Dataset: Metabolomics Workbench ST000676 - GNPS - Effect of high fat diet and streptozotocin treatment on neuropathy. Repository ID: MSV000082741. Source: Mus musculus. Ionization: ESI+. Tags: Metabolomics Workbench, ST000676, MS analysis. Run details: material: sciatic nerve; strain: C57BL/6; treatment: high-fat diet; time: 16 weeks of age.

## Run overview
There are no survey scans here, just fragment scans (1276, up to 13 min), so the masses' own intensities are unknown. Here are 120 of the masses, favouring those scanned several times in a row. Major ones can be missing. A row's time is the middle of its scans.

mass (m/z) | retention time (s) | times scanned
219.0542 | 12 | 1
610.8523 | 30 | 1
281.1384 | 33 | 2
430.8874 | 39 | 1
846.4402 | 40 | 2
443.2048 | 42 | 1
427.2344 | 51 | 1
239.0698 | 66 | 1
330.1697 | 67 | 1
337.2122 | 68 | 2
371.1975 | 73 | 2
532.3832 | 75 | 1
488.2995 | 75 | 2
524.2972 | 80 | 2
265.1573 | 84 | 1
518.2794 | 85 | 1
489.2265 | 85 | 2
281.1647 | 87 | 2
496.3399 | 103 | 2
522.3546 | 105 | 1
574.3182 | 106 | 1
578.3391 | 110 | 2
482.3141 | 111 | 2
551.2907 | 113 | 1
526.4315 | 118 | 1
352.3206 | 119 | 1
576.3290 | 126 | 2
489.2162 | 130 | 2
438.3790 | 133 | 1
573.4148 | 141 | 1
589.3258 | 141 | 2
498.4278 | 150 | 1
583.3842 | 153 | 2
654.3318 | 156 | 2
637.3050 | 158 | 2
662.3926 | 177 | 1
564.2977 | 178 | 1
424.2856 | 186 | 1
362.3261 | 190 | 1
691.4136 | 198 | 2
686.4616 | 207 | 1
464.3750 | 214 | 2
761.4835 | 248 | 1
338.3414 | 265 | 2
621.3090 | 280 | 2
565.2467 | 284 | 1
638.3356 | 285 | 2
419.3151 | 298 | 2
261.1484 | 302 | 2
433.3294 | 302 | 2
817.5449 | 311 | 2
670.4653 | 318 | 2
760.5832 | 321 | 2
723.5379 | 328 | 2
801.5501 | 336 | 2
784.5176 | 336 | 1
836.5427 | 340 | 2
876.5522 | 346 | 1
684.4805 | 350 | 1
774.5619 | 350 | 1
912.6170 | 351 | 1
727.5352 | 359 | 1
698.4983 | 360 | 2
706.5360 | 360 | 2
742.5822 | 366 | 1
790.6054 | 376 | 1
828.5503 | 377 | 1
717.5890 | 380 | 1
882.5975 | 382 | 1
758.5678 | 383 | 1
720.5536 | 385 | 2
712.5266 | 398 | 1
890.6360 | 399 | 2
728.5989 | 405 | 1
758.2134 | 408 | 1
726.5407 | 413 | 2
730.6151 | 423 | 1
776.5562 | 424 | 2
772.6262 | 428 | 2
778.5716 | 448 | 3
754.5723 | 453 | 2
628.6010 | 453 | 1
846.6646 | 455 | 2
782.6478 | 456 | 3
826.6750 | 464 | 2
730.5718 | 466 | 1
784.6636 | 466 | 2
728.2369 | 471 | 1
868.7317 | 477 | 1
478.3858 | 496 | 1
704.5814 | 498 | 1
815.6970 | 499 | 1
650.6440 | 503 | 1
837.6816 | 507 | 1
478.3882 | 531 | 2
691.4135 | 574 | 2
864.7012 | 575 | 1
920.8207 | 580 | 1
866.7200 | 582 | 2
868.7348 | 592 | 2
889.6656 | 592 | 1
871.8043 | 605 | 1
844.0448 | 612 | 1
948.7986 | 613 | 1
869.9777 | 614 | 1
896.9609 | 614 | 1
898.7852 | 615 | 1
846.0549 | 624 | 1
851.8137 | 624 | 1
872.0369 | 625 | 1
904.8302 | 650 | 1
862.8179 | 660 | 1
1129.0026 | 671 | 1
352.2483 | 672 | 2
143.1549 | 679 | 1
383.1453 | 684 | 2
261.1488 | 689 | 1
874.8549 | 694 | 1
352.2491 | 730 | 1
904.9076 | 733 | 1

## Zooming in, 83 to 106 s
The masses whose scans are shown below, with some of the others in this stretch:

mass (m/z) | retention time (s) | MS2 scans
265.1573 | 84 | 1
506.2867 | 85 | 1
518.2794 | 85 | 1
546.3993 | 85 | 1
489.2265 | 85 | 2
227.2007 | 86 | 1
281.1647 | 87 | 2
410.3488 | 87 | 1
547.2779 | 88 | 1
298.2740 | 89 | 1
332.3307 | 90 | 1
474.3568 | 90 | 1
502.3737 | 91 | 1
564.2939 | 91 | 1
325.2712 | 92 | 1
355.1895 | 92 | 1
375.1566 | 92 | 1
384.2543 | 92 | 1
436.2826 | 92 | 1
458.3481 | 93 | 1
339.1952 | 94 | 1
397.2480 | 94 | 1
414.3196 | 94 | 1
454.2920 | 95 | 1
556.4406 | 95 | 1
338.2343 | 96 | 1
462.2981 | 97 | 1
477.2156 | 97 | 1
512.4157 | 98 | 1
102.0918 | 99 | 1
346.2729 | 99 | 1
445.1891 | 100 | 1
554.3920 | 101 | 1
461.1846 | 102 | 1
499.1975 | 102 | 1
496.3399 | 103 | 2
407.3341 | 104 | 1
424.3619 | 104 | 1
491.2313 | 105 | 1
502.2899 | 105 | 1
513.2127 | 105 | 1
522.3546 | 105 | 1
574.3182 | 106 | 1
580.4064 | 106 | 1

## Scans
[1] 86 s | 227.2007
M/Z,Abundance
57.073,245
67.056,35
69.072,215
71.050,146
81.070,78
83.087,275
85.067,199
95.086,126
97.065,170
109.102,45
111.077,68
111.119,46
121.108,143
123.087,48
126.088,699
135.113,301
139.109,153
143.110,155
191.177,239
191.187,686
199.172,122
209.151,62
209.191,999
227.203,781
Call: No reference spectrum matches. No formula scored well. Neutral losses: H2O to 209.191. By mass alone: 97.065 C6H9O+, 95.086 C7H11+, 81.070 C6H9+, 71.050 C4H7O+.

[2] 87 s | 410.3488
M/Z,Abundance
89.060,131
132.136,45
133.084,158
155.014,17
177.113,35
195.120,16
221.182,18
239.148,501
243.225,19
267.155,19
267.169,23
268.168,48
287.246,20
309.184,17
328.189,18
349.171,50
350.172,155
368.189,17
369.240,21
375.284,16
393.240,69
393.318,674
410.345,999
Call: Ion C21H48NO6+, likely [M+NH4]+ of C21H44O6; structure open. Confidence 0.89. Likely class: Organooxygen compounds. A better scan would help confirm this.
Annotated peaks:
- 239.148 C10H23O6+
- 393.318 C21H45O6+ loss of NH3
- 410.345 C21H48NO6+ (precursor)
Ranked candidates for C21H44O6 [M+NH4]+:
- 2-[2-[2-[2-(2-undecoxyethoxy)ethoxy]ethoxy]ethoxy]ethanol, CCCCCCCCCCCOCCOCCOCCOCCOCCO (0.37)
- CCCCCCCC(C)CCOCCOCCOCCOCCOCCO (0.03)
- CC(C)CCCCCCCCOCCOCCOCCOCCOCCO (0.03)
- not listed (0.57)

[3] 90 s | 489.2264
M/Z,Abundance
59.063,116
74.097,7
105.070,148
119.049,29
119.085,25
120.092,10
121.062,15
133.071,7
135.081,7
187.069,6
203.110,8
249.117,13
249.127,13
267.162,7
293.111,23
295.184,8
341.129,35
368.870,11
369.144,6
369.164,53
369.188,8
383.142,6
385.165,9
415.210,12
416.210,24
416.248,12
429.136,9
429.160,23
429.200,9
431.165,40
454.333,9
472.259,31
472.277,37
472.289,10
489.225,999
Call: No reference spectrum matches. No formula scored well. By mass alone: 119.085 C9H11+, 105.070 C8H9+.

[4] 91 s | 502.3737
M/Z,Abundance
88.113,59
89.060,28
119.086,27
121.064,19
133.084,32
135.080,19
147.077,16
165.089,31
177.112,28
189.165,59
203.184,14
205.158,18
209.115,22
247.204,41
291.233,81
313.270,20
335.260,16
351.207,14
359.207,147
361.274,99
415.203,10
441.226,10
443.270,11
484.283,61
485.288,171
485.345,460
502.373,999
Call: [M+NH4]+ of C27H48O7; a weak lead is CCCCCCCCCc1ccc(OCCOCCOCCOCCOCCOCCO)cc1 or something close to it. Confidence 0.52.
Annotated peaks:
- 119.086 C9H11+
- 121.064 C8H9O+
- 135.080 C9H11O+
- 189.165 C14H21+
- 247.204 C17H27O+
- 359.207 C18H31O7+
- 485.345 C27H49O7+ loss of NH3
- 502.373 C27H52NO7+ (precursor)
Ranked candidates for C27H48O7 [M+NH4]+:
- CCCCCCCCCc1ccc(OCCOCCOCCOCCOCCOCCO)cc1 (0.37)
- CCCCCCC(C)(C)c1ccc(OCCOCCOCCOCCOCCOCCO)cc1 (0.05)
- CCC(C)CCC(CC)c1ccc(OCCOCCOCCOCCOCCOCCO)cc1 (0.04)
- CCCCCC(C)(CC)c1ccc(OCCOCCOCCOCCOCCOCCO)cc1 (0.03)
- not listed (0.51)

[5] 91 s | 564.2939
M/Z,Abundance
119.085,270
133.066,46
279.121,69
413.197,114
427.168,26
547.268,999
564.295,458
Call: Best ion formula, uncertain: C33H42NO7+. Confidence 0.57.
Annotated peaks:
- 119.085 C9H11+
- 279.121 C15H19O5+
- 413.197 C24H29O6+
- 547.268 C33H39O7+ loss of NH3
- 564.295 C33H42NO7+ (precursor)

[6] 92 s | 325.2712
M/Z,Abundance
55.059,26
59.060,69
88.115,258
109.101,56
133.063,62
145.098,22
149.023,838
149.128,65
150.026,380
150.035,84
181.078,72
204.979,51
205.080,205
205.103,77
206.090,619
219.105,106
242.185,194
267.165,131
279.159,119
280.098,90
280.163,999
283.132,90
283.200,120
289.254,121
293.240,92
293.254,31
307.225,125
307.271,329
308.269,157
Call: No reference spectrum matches. No formula scored well. By mass alone: 149.128 C6H17N2O2+, 109.101 C8H13+, 59.060 C2H7N2+.

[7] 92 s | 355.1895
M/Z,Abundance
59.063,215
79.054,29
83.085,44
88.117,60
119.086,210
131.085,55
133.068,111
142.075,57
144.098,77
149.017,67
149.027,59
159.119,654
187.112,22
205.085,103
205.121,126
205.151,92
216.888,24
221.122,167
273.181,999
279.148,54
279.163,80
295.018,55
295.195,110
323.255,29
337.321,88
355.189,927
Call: Best ion formula, uncertain: C22H27O4+. Another ion of the same compound would help confirm this.

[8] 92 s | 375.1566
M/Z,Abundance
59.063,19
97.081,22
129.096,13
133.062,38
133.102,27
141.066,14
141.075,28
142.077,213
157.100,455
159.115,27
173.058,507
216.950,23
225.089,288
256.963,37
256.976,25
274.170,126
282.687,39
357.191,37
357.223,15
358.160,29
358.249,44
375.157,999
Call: Ion C22H24NaO4+, likely [M+Na]+ of C22H24O4; structure open. Confidence 0.76.
Annotated peaks:
- 133.062 C7H10NaO+
- 142.077 C11H10+•
- 157.100 C12H13+
- 173.058 C11H9O2+
- 225.089 C13H14NaO2+
- 375.157 C22H24NaO4+ (precursor)

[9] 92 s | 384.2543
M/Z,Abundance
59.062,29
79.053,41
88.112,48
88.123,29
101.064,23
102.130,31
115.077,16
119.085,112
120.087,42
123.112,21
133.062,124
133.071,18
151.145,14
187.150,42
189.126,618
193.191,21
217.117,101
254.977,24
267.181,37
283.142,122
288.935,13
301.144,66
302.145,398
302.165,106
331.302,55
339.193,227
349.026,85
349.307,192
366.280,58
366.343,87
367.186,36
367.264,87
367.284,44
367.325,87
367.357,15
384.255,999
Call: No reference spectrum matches. No formula scored well. By mass alone: 119.085 C9H11+, 88.112 C5H14N+.

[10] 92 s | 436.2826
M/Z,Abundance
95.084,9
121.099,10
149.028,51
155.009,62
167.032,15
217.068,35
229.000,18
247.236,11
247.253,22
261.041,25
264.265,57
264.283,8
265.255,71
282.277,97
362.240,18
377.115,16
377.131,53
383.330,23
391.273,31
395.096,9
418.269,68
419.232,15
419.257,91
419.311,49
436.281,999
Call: Best ion formula, uncertain: C21H43NO6P+. Another ion of the same compound would help confirm this.

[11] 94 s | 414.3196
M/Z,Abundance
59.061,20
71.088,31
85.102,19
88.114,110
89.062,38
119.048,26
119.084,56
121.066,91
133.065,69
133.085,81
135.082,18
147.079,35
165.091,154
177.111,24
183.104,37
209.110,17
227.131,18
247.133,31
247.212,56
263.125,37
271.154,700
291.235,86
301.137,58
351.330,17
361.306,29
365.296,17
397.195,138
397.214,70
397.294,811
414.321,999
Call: Ion C23H44NO5+, likely [M+NH4]+ of C23H40O5; structure open. A better scan would help confirm this. Confidence 0.89.
Annotated peaks:
- 119.084 C9H11+
- 133.065 C9H9O+
- 165.091 C10H13O2+
- 271.154 C14H23O5+
- 397.294 C23H41O5+ loss of NH3
- 414.321 C23H44NO5+ (precursor)

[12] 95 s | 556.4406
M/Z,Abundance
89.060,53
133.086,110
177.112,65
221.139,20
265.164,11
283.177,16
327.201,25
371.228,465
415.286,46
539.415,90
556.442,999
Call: [M+NH4]+ of C28H58O9; probably Octaethylene glycol monododecyl ether, CCCCCCCCCCCCOCCOCCOCCOCCOCCOCCOCCOCCO or a near isomer. Confidence 0.71.
Annotated peaks:
- 89.060 C4H9O2+
- 133.086 C6H13O3+
- 177.112 C8H17O4+
- 221.139 C10H21O5+
- 327.201 C14H31O8+
- 371.228 C16H35O9+
- 539.415 C28H59O9+ loss of NH3
- 556.442 C28H62NO9+ (precursor)

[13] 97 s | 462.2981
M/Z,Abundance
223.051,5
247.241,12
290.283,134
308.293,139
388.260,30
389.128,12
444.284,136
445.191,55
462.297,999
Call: Best ion formula, uncertain: C23H45NO6P+. Another ion of the same compound would help confirm this. Confidence 0.56.
Annotated peaks:
- 247.241 C18H31+
- 290.283 C20H36N+
- 308.293 C20H38NO+
- 388.260 C20H39NO4P+ loss of C3H6O2
- 444.284 C23H43NO5P+ loss of H2O
- 462.297 C23H45NO6P+ (precursor)

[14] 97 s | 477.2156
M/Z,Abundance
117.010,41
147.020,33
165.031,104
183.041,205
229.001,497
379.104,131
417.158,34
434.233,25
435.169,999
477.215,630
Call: Best ion formula, uncertain: C22H39O7P2+. Confidence 0.74. Likely class: Benzene and substituted derivatives.
Annotated peaks:
- 165.031 C5H10O4P+
- 229.001 C5H11O6P2+
- 435.169 C19H33O7P2+ loss of C3H6
- 477.215 C22H39O7P2+ (precursor)

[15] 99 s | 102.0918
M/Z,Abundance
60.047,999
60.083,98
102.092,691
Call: Best ion formula, uncertain: C5H12NO+.

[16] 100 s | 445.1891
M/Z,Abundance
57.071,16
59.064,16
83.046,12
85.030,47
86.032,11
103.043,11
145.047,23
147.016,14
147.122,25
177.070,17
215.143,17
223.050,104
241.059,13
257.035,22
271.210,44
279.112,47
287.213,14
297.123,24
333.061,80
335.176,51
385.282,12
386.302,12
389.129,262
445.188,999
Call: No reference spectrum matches. No formula scored well. Neutral losses: C4H8 to 389.129. By mass alone: 57.071 C4H9+.

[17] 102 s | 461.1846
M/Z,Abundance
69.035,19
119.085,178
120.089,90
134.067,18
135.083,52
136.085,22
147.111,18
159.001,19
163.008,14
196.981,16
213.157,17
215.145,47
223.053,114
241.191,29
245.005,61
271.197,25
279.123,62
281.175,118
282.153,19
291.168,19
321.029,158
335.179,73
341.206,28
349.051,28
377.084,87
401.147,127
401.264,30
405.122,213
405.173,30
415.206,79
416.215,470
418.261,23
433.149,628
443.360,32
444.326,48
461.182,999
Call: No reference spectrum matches. No formula scored well. Neutral losses: C4H8 to 405.122. By mass alone: 119.085 C9H11+.

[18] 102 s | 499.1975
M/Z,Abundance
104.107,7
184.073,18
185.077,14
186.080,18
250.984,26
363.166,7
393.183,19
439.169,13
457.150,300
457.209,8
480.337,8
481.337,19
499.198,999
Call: Best ion formula, uncertain: C22H38NaO7P2+. Another ion of the same compound would help confirm this. Confidence 0.69.
Annotated peaks:
- 250.984 C5H10NaO6P2+
- 457.150 C19H32NaO7P2+ loss of C3H6
- 499.198 C22H38NaO7P2+ (precursor)

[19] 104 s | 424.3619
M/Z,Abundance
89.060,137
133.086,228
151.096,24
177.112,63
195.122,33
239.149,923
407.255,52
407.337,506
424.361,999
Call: [M+NH4]+ of C22H46O6; probably Laureth-5, CCCCCCCCCCCCOCCOCCOCCOCCOCCO or a near isomer. Confidence 0.78. Likely class: Organooxygen compounds.
Annotated peaks:
- 239.149 C10H23O6+
- 407.337 C22H47O6+ loss of NH3
- 424.361 C22H50NO6+ (precursor)

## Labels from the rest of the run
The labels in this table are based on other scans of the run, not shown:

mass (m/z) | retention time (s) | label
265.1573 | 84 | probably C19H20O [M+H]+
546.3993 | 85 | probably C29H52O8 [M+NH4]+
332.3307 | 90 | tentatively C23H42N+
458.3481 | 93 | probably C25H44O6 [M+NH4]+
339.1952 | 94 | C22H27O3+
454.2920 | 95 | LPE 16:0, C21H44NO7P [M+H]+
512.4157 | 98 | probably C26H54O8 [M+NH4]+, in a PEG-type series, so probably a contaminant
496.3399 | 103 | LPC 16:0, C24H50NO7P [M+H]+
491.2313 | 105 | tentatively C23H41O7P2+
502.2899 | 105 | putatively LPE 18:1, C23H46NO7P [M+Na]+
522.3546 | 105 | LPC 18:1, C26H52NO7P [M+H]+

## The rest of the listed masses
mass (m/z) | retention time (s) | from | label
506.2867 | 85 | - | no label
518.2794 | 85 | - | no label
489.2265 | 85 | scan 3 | no label
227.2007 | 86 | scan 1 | no label
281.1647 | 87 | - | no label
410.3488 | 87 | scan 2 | probably C21H44O6 [M+NH4]+
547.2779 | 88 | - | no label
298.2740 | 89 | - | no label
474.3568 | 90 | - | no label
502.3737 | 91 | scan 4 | tentatively CCCCCCCCCc1ccc(OCCOCCOCCOCCOCCOCCO)cc1 or an isomer, C27H48O7 [M+NH4]+, usually a lab contaminant
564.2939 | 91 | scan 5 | tentatively C33H42NO7+
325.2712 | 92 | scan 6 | no label
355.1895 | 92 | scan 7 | tentatively C22H27O4+
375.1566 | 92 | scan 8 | probably C22H24O4 [M+Na]+
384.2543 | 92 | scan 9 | no label
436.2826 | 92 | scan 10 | tentatively C21H43NO6P+
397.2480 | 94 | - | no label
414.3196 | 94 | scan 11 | probably C23H40O5 [M+NH4]+
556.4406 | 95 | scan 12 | likely Octaethylene glycol monododecyl ether or an isomer, C28H58O9 [M+NH4]+, usually a lab contaminant
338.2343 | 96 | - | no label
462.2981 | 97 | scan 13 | tentatively C23H45NO6P+
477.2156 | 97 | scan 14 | tentatively C22H39O7P2+
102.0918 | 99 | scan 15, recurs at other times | tentatively C5H12NO+ (perhaps background, or a peak's tail)
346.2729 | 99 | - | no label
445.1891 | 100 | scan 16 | no label
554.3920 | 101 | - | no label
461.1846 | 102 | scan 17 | no label
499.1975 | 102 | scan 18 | tentatively C22H38NaO7P2+
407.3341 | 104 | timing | probably [M+H]+ of the molecule that gives 424.3619 (likely Laureth-5 or an isomer), usually a lab contaminant
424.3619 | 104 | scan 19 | likely Laureth-5 or an isomer, C22H46O6 [M+NH4]+, usually a lab contaminant
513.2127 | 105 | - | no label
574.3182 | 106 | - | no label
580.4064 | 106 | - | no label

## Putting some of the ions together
- At 104 s, 2 masses probably come from one molecule, likely Laureth-5 or an isomer (C22H46O6), usually a lab contaminant: 424.3619 [M+NH4]+ and 407.3341 [M+H]+.